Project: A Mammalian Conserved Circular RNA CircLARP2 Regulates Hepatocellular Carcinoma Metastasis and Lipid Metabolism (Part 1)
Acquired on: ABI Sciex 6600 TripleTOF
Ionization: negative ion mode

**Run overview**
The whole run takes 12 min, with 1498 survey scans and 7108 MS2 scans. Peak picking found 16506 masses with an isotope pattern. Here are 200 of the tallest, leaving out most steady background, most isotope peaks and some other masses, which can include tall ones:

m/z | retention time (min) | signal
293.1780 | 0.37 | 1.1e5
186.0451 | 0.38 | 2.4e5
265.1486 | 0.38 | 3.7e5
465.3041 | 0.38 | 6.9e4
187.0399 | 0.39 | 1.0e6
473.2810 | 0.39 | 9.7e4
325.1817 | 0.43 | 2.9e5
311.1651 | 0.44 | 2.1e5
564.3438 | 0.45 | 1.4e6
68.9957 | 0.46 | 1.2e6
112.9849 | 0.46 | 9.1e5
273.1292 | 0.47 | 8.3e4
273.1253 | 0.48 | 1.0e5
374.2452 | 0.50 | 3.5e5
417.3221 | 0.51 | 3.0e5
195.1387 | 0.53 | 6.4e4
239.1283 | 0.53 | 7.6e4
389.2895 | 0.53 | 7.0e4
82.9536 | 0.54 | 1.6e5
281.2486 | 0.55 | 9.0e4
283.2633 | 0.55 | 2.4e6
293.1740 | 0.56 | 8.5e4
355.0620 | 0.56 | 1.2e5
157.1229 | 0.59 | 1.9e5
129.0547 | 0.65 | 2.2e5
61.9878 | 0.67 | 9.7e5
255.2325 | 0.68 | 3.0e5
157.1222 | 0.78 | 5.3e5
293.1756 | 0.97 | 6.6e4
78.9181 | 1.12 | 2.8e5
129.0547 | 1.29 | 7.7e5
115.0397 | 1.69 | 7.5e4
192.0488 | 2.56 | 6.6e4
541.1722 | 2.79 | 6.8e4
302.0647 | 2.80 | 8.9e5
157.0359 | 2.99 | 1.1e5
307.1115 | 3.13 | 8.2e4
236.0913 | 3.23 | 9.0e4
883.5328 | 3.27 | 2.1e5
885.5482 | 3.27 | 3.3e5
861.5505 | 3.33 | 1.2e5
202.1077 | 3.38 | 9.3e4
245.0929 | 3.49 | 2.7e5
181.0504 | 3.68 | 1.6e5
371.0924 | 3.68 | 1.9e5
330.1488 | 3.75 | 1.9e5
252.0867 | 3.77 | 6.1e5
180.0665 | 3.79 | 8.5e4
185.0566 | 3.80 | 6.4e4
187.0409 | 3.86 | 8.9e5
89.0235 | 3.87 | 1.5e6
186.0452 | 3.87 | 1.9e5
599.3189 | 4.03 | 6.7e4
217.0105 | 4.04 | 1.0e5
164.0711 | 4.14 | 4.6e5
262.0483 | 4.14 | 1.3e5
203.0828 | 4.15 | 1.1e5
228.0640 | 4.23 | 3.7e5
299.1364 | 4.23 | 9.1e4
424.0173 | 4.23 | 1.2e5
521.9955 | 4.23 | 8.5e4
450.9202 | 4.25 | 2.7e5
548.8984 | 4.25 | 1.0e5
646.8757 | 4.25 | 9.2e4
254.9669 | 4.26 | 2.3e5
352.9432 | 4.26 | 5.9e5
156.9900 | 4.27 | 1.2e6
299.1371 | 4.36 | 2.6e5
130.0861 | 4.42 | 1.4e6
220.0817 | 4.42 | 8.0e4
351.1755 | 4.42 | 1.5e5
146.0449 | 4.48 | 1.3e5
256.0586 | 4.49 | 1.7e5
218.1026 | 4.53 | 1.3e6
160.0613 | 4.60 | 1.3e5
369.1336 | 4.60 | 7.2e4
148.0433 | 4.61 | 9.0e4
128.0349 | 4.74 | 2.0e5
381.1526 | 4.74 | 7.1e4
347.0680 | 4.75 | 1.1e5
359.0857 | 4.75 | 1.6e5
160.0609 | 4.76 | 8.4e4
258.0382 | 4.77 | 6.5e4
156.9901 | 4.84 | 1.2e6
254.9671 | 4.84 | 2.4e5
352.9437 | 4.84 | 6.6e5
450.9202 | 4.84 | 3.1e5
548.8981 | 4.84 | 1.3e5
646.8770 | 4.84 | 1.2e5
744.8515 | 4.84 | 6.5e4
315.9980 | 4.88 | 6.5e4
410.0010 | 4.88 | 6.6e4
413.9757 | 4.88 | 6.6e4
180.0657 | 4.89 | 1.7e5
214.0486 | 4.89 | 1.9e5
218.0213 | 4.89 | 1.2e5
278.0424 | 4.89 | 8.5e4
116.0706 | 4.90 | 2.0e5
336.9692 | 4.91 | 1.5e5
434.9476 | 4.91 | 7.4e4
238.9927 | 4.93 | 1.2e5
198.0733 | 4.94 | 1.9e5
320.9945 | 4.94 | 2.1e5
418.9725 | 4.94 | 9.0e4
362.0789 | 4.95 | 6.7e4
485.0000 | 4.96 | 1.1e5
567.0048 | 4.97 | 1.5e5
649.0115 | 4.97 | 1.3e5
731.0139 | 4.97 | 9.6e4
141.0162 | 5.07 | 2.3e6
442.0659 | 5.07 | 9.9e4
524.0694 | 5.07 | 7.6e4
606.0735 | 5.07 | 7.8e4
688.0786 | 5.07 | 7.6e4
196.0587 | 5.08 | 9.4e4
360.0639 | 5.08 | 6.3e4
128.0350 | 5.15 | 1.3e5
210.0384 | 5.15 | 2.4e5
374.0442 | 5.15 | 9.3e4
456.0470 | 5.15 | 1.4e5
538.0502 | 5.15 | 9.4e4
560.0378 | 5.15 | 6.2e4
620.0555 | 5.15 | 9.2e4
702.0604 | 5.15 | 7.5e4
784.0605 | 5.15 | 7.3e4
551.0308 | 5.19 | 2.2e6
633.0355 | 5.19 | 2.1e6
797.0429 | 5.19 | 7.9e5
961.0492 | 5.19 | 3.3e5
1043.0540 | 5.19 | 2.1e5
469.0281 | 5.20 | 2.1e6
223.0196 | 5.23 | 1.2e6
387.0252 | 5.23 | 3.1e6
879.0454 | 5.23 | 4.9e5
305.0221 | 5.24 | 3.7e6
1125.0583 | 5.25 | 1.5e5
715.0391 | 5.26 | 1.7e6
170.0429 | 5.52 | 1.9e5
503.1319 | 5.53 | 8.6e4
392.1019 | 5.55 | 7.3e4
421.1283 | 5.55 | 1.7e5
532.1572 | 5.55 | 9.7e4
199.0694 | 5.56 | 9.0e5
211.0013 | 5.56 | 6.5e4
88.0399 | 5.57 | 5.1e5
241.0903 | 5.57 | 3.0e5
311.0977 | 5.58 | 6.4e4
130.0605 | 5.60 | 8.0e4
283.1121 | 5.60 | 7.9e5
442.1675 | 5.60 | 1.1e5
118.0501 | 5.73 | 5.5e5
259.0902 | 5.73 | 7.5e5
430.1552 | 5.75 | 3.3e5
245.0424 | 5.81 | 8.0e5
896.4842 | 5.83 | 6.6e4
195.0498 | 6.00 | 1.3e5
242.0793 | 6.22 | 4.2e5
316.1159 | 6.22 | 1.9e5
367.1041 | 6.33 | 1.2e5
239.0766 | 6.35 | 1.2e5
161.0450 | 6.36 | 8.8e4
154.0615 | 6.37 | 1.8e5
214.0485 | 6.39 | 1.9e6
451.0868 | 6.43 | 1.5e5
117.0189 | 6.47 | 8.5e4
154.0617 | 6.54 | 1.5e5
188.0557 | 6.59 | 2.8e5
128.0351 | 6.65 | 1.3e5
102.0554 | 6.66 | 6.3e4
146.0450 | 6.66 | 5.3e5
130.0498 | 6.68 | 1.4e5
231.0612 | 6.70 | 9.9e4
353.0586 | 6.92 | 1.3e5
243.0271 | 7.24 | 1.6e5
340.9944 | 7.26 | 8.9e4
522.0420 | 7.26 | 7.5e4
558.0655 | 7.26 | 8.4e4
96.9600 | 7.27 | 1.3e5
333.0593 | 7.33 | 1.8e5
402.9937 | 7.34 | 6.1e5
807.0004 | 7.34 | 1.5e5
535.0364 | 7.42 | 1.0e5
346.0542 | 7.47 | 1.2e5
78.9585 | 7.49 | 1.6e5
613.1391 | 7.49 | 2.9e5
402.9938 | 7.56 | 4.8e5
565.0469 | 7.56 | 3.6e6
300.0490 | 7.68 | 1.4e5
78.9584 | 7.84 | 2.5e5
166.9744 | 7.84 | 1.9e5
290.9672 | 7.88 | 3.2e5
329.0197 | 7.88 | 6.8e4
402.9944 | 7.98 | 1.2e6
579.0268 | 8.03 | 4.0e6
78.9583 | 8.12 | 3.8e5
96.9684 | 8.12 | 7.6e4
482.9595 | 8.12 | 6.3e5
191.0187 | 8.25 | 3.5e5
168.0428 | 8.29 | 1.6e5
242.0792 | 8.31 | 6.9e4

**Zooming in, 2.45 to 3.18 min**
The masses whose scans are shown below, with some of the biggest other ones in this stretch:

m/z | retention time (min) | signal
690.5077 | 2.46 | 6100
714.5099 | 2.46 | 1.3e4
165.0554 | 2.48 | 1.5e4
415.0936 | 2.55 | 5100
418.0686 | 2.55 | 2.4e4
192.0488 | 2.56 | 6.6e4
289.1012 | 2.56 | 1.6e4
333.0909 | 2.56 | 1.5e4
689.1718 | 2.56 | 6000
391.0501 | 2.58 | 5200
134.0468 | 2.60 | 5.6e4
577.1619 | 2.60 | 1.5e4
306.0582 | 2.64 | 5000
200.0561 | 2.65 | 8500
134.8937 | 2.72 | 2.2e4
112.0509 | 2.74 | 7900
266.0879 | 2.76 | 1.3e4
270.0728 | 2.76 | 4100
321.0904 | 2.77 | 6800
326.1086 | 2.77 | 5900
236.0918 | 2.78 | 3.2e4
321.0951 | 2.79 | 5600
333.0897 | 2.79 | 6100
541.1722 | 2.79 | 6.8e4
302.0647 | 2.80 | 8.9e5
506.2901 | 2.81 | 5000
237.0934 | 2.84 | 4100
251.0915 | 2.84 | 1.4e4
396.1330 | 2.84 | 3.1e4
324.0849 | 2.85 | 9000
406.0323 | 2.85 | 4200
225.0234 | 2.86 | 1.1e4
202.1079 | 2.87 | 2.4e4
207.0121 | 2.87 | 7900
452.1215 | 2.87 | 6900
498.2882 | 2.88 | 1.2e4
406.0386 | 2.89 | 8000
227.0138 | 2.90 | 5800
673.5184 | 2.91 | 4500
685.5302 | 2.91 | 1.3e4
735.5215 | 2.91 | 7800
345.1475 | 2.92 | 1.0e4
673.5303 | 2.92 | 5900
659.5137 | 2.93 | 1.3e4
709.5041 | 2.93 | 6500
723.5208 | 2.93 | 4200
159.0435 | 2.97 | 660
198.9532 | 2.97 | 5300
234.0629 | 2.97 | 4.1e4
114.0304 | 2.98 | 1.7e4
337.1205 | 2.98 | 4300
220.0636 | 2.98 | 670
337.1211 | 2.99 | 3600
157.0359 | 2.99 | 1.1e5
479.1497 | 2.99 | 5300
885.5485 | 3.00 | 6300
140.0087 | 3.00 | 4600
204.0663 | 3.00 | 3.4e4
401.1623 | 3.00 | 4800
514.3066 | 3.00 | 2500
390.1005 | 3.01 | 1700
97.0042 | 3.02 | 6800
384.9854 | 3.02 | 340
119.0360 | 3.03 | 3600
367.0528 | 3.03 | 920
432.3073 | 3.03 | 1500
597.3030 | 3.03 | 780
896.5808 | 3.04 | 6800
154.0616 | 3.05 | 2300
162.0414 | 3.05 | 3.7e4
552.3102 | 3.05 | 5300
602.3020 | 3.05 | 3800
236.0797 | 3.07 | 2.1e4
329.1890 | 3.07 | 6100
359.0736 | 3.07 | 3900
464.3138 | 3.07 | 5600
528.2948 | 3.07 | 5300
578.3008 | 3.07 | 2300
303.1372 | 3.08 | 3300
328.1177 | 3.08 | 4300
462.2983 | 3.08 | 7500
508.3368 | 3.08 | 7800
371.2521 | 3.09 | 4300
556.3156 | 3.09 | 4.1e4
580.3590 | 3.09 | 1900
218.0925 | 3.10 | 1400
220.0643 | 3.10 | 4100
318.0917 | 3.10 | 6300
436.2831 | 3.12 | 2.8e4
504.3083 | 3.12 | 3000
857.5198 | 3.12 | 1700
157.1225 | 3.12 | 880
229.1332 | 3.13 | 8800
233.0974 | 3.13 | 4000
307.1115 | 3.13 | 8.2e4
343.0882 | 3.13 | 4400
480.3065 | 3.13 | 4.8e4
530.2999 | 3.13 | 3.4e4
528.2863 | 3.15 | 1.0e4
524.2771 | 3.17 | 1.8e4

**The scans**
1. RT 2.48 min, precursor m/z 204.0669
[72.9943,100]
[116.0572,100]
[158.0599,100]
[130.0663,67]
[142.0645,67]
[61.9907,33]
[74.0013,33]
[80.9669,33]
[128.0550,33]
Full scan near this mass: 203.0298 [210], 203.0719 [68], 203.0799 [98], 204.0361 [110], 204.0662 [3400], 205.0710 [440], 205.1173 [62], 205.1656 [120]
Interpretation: Composition C11H10NO3-; not identified further.
Fragment ions: 72.9943 C2HO3-; 130.0663 C9H8N- (C2H2O3 lost); 158.0599 C10H8NO- (CH2O2 lost)

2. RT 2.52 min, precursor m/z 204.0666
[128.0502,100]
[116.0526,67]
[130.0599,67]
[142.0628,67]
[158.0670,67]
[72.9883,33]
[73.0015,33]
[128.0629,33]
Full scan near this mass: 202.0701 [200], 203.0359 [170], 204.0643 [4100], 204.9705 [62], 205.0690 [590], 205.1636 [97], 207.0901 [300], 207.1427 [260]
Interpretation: Composition C11H10NO3-; not identified further. Some main peaks are unassigned, so the spectrum may be mixed.

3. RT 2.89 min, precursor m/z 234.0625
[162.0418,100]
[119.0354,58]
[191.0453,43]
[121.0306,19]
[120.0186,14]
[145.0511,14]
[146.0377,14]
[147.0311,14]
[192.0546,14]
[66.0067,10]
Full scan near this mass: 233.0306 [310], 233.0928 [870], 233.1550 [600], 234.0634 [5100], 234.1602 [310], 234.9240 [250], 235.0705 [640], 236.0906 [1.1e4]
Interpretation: Likely formula C9H9N5O3 ([M-H]-, ion C9H8N5O3-).
Fragment ions: 119.0354 C5H3N4-; 145.0511 C7H5N4- (C2H3NO3 lost); 162.0418 C6H4N5O- (C3H4O2 lost)
Candidates for C9H9N5O3 [M-H]-, with the chance of each: 2-amino-6-(1-hydroxy-2-oxopropyl)-3H-pteridin-4-one, CC(=O)C(O)c1cnc2nc(N)[nH]c(=O)c2n1 (0.07); 3-(5H-purine-6-carbonylamino)propanoic acid, O=C(O)CCNC(=O)C1=NC=NC2=NC=NC21 (0.06); not listed (0.87)

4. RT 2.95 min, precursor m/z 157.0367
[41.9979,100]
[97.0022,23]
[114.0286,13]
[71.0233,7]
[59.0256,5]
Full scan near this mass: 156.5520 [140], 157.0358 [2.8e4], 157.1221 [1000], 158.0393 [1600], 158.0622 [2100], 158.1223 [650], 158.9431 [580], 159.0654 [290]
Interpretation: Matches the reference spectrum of Allantoin. Formula C4H6N4O3, ion [M-H]-, structure NC(=O)NC1NC(=O)NC1=O.
Fragment ions: 41.9979 CNO- cyanate

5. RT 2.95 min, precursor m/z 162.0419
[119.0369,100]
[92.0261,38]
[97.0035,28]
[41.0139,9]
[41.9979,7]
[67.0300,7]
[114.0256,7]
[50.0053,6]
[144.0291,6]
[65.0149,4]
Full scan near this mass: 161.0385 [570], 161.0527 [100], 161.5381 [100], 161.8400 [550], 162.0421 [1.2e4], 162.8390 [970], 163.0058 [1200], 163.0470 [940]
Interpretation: Level 3: C6H5N5O | [M-H]- | Pterin or isomer | n1ccnc2[nH]c(=N)nc(O)c12.
Fragment ions: 65.0149 C3HN2- (C3H3N3O lost); 67.0300 C3H3N2- (C3HN3O lost); 92.0261 C4H2N3- (C2H2N2O lost); 119.0369 C5H3N4- (HNCO lost)

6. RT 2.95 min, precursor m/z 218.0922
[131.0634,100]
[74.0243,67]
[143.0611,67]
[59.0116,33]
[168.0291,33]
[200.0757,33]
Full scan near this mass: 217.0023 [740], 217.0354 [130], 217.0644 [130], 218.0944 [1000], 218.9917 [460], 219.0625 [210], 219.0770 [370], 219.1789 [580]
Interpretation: Ion formula probably C11H12N3O2-. This scan alone may not settle the call. Some main peaks are unassigned, so the spectrum may be mixed.

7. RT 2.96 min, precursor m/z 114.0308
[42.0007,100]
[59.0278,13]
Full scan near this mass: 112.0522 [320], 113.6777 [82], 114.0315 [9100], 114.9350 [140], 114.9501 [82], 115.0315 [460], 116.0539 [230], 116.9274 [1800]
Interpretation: Composition C3H4N3O2-; not identified further. This scan alone may not settle the call. Some main peaks are unassigned, so the spectrum may be mixed.

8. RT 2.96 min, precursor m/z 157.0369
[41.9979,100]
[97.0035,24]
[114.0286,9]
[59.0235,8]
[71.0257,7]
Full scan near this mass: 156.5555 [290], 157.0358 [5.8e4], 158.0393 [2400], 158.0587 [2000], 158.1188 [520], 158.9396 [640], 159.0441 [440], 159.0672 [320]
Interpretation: Allantoin, C4H6N4O3, [M-H]-, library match (level 2). SMILES NC(=O)NC1NC(=O)NC1=O.
Fragment ions: 41.9979 CNO- cyanate; 71.0257 C2H3N2O- (C2H2N2O2 lost); 97.0035 C3HN2O2- (CH4N2O lost)

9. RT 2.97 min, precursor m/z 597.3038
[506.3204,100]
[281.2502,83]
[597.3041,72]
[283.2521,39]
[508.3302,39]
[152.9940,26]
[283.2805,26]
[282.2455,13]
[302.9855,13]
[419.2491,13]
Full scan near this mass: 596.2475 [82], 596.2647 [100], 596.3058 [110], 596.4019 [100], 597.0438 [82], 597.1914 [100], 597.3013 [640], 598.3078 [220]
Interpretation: Ion formula probably C27H50O12P-. The call may need more than this one scan.

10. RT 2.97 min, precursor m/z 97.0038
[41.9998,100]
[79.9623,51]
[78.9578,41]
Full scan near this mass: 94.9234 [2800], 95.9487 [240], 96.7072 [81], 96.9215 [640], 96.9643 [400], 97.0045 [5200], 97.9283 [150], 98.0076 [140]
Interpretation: Appears at about the same time as scan 8, which has this ion among its fragments, so it may be a piece formed before the scan. Without that clue: Likely inorganic or metal-containing ion.

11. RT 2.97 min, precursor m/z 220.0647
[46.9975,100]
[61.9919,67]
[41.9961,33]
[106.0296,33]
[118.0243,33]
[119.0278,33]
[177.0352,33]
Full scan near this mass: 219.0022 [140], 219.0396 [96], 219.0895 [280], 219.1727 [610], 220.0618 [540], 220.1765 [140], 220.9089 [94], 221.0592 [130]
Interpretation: Composition C8H14NO4S-; not identified further. This scan alone may not settle the call. Some main peaks are unassigned, so the spectrum may be mixed.

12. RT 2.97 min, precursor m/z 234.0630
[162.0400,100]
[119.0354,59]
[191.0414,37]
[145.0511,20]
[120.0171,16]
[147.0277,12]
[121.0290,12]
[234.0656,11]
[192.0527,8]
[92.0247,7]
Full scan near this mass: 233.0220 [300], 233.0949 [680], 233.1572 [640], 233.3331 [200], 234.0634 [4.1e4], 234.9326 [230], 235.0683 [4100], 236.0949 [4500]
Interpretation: Likely formula C9H9N5O3 ([M-H]-, ion C9H8N5O3-). Some main peaks are unassigned, so the spectrum may be mixed.

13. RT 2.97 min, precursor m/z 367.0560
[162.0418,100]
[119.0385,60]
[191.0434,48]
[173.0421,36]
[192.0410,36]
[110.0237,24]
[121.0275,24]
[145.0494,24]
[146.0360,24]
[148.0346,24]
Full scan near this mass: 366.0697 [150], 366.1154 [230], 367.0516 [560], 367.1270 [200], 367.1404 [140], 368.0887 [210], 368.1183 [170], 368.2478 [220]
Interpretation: Ion formula probably C17H16ClO7-. Another ion of the same compound would help confirm this. Some main peaks are unassigned, so the spectrum may be mixed.

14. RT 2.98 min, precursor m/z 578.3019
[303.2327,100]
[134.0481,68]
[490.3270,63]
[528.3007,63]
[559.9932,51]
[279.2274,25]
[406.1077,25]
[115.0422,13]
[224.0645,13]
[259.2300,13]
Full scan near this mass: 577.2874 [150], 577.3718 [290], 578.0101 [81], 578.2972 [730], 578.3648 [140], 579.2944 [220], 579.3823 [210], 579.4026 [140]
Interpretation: Ion formula probably C28H50ClNO7P-. This scan alone may not settle the call.

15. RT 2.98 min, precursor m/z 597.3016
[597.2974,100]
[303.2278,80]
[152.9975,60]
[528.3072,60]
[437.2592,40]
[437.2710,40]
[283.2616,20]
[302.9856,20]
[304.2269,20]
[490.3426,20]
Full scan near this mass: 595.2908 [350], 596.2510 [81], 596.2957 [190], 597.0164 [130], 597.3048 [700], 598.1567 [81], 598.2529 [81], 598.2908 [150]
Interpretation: Tentative formulas, best first: C33H45N2O6S- 0.09. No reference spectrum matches.

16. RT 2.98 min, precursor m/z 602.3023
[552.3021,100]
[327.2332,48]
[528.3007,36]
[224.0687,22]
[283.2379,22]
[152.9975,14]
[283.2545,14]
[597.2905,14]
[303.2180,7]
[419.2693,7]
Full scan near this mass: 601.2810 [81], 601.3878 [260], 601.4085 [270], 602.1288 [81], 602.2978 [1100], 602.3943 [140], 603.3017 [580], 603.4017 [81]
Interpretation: Ion formula probably C30H50ClNO7P-. This scan alone may not settle the call.

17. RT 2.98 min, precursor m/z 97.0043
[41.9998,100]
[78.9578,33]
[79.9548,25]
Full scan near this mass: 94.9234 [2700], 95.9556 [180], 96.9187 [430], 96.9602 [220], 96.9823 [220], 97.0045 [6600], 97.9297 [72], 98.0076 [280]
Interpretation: Comes out with scan 8, whose fragments include this mass, so it may be a piece broken off in the ion source. Without that clue: Likely inorganic or metal-containing ion.

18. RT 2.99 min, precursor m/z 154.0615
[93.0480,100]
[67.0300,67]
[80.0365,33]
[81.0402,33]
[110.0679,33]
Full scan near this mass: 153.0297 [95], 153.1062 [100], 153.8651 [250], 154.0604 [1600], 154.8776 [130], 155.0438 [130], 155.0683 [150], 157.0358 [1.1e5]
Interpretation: Ion formula probably C6H8N3O2-. Some main peaks are unassigned, so the spectrum may be mixed.

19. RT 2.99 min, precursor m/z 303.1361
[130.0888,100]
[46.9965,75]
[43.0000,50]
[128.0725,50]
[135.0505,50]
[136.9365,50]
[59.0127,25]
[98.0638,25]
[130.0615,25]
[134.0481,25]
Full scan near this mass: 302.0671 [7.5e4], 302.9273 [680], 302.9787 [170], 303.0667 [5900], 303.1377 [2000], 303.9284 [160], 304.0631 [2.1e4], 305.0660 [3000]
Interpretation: Likely formula C13H24N2O4S ([M-H]-, ion C13H23N2O4S-). Class: Carboxylic acids and derivatives. This scan alone may not settle the call. The spectrum may be mixed.
Fragment ions: 46.9965 CH3S-; 59.0127 C2H3O2-; 128.0725 C6H10NO2-; 130.0888 C6H12NO2-
Candidates for C13H24N2O4S [M-H]-, with the chance of each: N-acetyl-methionyl-isoleucine, CCC(C)C(NC(=O)C(CCSC)NC(C)=O)C(=O)O (0.12); N-acetyl-methionyl-leucine, CSCCC(NC(C)=O)C(=O)NC(CC(C)C)C(=O)O (0.09); not listed (0.79)

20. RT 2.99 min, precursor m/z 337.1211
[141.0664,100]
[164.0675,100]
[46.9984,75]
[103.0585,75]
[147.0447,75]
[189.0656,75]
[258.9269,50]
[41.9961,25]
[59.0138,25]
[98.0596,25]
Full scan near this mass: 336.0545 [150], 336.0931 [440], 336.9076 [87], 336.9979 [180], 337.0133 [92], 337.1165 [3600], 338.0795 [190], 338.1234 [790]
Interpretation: Ion formula probably C19H17N2O4-. This scan alone may not settle the call. Some main peaks are unassigned, so the spectrum may be mixed.

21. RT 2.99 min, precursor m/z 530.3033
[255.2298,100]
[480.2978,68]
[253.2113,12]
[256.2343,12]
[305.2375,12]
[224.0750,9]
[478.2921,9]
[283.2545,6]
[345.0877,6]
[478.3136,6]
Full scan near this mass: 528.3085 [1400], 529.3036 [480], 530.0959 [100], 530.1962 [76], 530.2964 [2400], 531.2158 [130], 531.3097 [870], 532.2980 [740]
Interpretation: Composition C24H50ClNO7P-; not identified further. This scan alone may not settle the call.

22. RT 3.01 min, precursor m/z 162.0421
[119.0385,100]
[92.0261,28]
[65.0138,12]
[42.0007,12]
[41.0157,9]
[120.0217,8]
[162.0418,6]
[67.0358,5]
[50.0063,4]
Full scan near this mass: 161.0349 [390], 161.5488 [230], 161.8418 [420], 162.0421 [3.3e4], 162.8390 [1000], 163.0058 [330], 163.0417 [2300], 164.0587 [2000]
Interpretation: Ion formula probably C6H4N5O-. Another ion of the same compound would help confirm this. Some main peaks are unassigned, so the spectrum may be mixed.

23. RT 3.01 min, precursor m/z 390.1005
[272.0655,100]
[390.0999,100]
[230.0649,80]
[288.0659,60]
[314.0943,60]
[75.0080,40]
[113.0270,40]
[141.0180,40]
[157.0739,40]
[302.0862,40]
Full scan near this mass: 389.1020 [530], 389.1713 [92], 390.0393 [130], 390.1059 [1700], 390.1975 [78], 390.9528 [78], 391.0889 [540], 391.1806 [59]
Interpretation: By mass alone: 75.0080 C2H3O3-. No confident formula. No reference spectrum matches.

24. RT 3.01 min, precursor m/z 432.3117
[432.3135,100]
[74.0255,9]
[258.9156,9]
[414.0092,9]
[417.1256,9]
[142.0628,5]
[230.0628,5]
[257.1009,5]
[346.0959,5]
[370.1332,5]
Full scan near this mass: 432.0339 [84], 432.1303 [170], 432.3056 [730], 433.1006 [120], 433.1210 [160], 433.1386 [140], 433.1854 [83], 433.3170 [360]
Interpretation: [M-H]- of C26H43NO4; a weak lead is Glycolithocholic acid, CC(CCC(=O)NCC(=O)O)C1CCC2C3CCC4CC(O)CCC4(C)C3CCC12C or something close to it.

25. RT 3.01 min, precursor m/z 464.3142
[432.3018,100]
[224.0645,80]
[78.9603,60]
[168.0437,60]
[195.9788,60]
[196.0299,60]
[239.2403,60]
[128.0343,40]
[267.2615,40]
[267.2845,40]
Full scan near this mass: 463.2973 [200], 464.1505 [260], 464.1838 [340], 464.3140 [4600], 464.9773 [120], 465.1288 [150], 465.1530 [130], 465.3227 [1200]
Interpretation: Ion formula probably C23H47NO6P-.

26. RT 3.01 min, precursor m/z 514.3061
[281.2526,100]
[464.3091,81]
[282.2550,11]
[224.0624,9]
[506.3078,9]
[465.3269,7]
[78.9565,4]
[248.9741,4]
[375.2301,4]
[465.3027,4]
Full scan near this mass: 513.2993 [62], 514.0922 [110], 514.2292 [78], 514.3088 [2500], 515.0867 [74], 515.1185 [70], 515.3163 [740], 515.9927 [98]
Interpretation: Comes out with scan 24, and together they fit one molecule, C26H43NO4, as [M-H]- there and [M-H+CH3COONa]- here. From this scan alone: Ion formula probably C24H50ClNO6P-. This scan alone may not settle the call. Some main peaks are unassigned, so the spectrum may be mixed.

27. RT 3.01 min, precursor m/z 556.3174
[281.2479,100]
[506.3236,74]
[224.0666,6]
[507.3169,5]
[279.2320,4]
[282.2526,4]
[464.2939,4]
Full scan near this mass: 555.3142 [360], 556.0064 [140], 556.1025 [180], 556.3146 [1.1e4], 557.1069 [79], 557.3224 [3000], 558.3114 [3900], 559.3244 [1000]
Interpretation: A weak lead: LPC 18:1, C26H52NO7P, [M+Cl]-.
Fragment ions: 281.2479 C18H33O2-

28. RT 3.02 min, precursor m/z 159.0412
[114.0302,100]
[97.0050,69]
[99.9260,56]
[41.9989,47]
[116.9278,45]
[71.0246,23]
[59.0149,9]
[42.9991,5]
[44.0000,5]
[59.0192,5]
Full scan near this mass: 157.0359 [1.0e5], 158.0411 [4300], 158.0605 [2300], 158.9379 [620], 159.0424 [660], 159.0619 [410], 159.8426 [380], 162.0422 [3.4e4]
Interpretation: Likely formula C5H8N2O4 ([M-H]-, ion C5H7N2O4-). Some main peaks are unassigned, so the spectrum may be mixed. The spectrum may be mixed.

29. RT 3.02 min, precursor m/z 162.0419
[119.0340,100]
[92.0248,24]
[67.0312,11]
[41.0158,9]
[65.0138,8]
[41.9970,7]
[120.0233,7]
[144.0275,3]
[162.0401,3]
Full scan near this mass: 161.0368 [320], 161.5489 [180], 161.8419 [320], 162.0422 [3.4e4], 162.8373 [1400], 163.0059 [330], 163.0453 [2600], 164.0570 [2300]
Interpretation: Ion formula probably C6H4N5O-. Another ion of the same compound would help confirm this. Some main peaks are unassigned, so the spectrum may be mixed.

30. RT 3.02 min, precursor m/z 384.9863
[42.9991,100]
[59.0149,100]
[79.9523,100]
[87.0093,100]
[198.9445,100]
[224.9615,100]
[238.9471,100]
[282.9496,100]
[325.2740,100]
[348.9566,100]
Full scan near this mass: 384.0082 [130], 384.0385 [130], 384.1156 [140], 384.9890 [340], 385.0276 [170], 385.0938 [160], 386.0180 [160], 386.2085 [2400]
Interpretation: Likely inorganic or metal-containing ion. The spectrum may be mixed.

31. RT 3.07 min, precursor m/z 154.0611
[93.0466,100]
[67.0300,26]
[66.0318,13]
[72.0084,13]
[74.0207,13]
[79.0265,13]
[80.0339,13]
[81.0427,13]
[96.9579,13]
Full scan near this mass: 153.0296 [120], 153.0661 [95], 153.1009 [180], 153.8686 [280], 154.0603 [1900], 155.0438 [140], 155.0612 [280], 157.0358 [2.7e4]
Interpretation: Ion formula probably C6H8N3O2-. This scan alone may not settle the call.
Fragment ions: 67.0300 C3H3N2- (C3H5NO2 lost); 72.0084 C2H2NO2- (C4H6N2 lost); 93.0466 C5H5N2- (CH3NO2 lost)

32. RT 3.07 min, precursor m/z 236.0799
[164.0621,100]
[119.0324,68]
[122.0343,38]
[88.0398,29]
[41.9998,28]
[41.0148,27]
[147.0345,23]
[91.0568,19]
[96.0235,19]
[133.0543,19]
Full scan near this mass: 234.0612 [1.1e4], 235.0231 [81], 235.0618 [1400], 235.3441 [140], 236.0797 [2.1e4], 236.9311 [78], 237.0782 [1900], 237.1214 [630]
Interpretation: By mass alone: 88.0398 C3H6NO2-. No confident formula. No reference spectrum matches.

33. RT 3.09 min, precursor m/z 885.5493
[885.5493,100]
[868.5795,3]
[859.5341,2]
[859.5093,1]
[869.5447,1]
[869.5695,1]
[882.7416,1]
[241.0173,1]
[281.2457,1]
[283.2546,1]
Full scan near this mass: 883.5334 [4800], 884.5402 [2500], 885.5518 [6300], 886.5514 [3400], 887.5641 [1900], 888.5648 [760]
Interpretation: Ion formula probably C47H82O13P-.

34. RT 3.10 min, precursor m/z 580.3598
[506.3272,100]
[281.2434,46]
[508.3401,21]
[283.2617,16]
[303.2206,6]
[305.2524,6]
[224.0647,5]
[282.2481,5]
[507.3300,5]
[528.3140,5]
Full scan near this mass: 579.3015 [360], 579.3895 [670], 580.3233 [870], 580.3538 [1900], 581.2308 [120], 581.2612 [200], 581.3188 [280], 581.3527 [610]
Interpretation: Appears at about the same time as scan 27, and together they fit one molecule, C26H52NO7P, as [M+Cl]- there and [M+CH3COO]- here. Probably LPC 18:1, C26H52NO7P, as [M+CH3COO]-. This scan alone may not settle the call.
Fragment ions: 283.2617 C18H35O2-; 506.3272 C25H49NO7P- (C3H6O2 lost); 508.3401 C25H51NO7P- (C3H4O2 lost); 528.3140 C27H47NO7P-

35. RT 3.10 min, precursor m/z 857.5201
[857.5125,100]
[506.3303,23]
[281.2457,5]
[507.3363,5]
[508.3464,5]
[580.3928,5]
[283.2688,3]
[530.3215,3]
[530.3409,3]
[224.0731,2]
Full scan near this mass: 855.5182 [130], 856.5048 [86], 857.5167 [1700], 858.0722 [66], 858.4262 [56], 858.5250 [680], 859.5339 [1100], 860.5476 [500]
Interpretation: Ion formula probably C45H78O13P-.

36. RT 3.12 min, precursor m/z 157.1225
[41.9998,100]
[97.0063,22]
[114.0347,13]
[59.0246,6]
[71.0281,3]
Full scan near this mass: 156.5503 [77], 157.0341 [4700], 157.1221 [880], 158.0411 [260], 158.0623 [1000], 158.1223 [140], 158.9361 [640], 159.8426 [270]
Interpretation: Likely formula C9H18O2 ([M-H]-, ion C9H17O2-). Some main peaks are unassigned, so the spectrum may be mixed. The spectrum may be mixed.

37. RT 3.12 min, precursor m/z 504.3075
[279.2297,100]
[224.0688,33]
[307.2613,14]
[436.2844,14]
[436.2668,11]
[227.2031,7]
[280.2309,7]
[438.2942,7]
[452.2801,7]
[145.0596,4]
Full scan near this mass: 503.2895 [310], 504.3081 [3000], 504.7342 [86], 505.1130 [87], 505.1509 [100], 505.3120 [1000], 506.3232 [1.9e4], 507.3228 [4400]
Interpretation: Tentative formulas, best first: C27H42N3O6- 0.34. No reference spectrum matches.

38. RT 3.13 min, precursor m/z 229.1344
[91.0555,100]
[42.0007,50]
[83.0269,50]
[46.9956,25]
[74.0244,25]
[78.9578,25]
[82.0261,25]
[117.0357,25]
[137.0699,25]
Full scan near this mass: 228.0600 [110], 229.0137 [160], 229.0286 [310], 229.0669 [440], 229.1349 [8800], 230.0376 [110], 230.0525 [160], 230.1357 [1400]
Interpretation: By mass alone: 91.0555 C7H7-. No confident formula. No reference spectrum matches.

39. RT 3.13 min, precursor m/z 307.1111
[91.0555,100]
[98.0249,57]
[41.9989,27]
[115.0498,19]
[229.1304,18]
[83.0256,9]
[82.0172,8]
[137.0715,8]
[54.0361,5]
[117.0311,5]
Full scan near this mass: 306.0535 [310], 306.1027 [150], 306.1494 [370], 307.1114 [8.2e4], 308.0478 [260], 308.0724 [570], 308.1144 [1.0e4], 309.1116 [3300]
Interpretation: [M-H]- of C15H20N2O3S, probably benzylpenilloic acid, CC1(C)SC(CNC(=O)Cc2ccccc2)NC1C(=O)O.
Fragment ions: 41.9989 CNO- cyanate; 54.0361 C3H4N-; 83.0256 C3H3N2O-; 91.0555 C7H7- (*Cc1ccccc1); 98.0249 C4H4NO2-; 115.0498 C4H7N2O2-; 117.0311 C3H5N2O3-; 137.0715 C7H9N2O-
Candidates for C15H20N2O3S [M-H]-, with the chance of each: benzylpenilloic acid, CC1(C)SC(CNC(=O)Cc2ccccc2)NC1C(=O)O (0.72); not listed (0.28)

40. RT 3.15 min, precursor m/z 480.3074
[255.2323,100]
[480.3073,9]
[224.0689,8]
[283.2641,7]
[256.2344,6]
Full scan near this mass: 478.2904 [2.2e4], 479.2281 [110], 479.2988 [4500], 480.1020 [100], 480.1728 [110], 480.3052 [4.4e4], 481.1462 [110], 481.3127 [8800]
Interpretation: Likely formula C23H48NO7P ([M-H]-, ion C23H47NO7P-). Class: Glycerophospholipids.
Fragment ions: 224.0689 C7H15NO5P-; 255.2323 C16H31O2-; 283.2641 C18H35O2-; 480.3073 C23H47NO7P- (precursor)
Candidates for C23H48NO7P [M-H]-, with the chance of each: CCCCCCCCCCCCCCCC(=O)OCC(O)COP(=O)(O)OCCN(C)C (0.26); CCCCCCCCCCCCCCCC(=O)OC(COCC)COP(=O)(O)OCCN (0.05); not listed (0.69)

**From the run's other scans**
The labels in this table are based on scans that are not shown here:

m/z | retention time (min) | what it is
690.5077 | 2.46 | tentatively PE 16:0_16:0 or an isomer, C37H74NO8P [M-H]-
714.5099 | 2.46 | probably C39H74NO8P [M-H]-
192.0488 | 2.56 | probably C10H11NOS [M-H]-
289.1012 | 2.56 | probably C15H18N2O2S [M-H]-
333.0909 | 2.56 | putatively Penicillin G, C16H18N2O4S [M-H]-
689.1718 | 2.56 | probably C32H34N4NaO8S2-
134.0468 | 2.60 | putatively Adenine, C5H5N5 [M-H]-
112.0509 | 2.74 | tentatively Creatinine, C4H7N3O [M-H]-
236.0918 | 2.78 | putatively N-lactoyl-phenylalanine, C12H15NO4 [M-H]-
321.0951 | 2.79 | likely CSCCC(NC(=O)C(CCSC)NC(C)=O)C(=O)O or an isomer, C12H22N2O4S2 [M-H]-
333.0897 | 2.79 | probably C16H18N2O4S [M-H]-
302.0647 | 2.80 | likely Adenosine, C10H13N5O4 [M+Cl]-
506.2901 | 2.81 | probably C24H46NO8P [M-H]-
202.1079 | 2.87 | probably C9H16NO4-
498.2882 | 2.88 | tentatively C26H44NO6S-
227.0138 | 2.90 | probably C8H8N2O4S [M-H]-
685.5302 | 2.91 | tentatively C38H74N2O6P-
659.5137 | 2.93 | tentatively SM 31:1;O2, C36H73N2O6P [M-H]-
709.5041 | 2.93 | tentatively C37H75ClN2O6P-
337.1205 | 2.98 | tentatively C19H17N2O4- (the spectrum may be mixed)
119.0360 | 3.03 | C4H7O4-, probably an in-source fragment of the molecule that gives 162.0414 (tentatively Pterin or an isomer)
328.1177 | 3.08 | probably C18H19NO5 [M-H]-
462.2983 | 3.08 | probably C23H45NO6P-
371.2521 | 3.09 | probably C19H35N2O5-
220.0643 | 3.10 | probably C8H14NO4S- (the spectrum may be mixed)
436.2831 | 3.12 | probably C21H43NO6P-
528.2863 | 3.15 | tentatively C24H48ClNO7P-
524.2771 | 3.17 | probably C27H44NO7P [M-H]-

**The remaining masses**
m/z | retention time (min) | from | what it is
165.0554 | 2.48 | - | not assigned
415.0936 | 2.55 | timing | probably [M-H+CH3COONa]- of the molecule that gives 333.0909 (putatively Penicillin G)
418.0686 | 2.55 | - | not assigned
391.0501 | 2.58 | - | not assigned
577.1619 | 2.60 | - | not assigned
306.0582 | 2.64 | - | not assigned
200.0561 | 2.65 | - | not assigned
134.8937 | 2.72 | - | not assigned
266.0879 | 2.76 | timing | probably [M-H]- of the molecule that gives 302.0647 (likely Adenosine)
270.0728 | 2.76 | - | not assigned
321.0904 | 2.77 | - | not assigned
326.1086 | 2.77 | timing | probably [M+CH3COO]- of the molecule that gives 302.0647 (likely Adenosine)
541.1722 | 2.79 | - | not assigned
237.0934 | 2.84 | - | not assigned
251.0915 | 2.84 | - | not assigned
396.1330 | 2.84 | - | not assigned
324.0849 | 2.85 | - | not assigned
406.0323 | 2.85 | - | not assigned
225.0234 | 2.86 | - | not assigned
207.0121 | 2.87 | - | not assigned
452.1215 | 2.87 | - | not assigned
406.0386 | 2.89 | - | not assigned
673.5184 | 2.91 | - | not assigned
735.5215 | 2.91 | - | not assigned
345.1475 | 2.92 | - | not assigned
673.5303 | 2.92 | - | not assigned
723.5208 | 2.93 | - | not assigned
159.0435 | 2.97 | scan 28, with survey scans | probably an isotope peak of 157.0359, and not the ion that its scan alone suggests
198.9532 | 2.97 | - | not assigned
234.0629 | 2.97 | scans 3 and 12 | probably C9H9N5O3 [M-H]-
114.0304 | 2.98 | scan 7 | probably C3H4N3O2- (the spectrum may be mixed)
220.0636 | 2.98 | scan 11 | probably C8H14NO4S- (the spectrum may be mixed)
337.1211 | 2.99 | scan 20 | tentatively C19H17N2O4- (the spectrum may be mixed)
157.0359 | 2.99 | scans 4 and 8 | putatively Allantoin, C4H6N4O3 [M-H]-
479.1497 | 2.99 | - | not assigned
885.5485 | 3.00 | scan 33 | tentatively C47H82O13P-
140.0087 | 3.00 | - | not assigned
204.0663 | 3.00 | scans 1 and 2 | C11H10NO3-
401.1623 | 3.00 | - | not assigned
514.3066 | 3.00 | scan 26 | tentatively C24H50ClNO6P- (the spectrum may be mixed)
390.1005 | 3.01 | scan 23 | not assigned
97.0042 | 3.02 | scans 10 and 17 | probably an inorganic or metal-containing ion
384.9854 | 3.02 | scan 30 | probably an inorganic or metal-containing ion
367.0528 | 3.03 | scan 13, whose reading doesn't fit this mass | not assigned
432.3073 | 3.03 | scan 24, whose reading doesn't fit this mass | not assigned
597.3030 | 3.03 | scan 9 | tentatively C27H50O12P-
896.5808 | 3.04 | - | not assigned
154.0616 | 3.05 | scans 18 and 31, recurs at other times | tentatively C6H8N3O2- (the spectrum may be mixed) (perhaps background, or a peak's tail)
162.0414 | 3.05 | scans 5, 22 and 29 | tentatively Pterin or an isomer, C6H5N5O [M-H]-
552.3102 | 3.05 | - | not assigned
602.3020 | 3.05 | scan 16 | tentatively C30H50ClNO7P-
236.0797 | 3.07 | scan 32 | not assigned
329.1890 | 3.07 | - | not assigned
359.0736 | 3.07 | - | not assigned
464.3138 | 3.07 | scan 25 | tentatively C23H47NO6P-
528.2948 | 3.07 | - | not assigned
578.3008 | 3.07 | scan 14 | tentatively C28H50ClNO7P-
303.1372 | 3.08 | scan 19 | probably C13H24N2O4S [M-H]- (the spectrum may be mixed)
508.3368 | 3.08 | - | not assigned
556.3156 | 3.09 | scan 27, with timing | probably [M+Cl]- of the molecule that gives 580.3590 (likely LPC 18:1)
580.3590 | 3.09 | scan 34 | likely LPC 18:1, C26H52NO7P [M+CH3COO]-
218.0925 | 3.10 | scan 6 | tentatively C11H12N3O2- (the spectrum may be mixed)
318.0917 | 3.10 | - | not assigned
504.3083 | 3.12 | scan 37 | not assigned
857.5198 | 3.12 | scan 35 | tentatively C45H78O13P-
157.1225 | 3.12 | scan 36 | probably C9H18O2 [M-H]- (the spectrum may be mixed)
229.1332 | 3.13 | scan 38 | not assigned
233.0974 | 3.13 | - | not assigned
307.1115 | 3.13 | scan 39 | likely benzylpenilloic acid, C15H20N2O3S [M-H]-
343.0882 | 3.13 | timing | probably [M+Cl]- of the molecule that gives 307.1115 (likely benzylpenilloic acid)
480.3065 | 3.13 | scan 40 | probably C23H48NO7P [M-H]-
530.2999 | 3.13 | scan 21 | probably C24H50ClNO7P-

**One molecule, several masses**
- At 2.56 min, 2 masses probably come from one molecule, putatively Penicillin G (C16H18N2O4S): 333.0909 [M-H]- and 415.0936 [M-H+CH3COONa]-.
- At 2.80 min, 3 masses probably come from one molecule, likely Adenosine (C10H13N5O4): 302.0647 [M+Cl]-, 266.0879 [M-H]- and 326.1086 [M+CH3COO]-.
- At 3.05 min, 2 masses probably come from one molecule, tentatively Pterin or an isomer (C6H5N5O): 162.0414 [M-H]- and 119.0360 fragment.
- At 3.09 min, 2 masses probably come from one molecule, likely LPC 18:1 (C26H52NO7P): 580.3590 [M+CH3COO]- and 556.3156 [M+Cl]-.
- At 3.13 min, 2 masses probably come from one molecule, likely benzylpenilloic acid (C15H20N2O3S): 307.1115 [M-H]- and 343.0882 [M+Cl]-.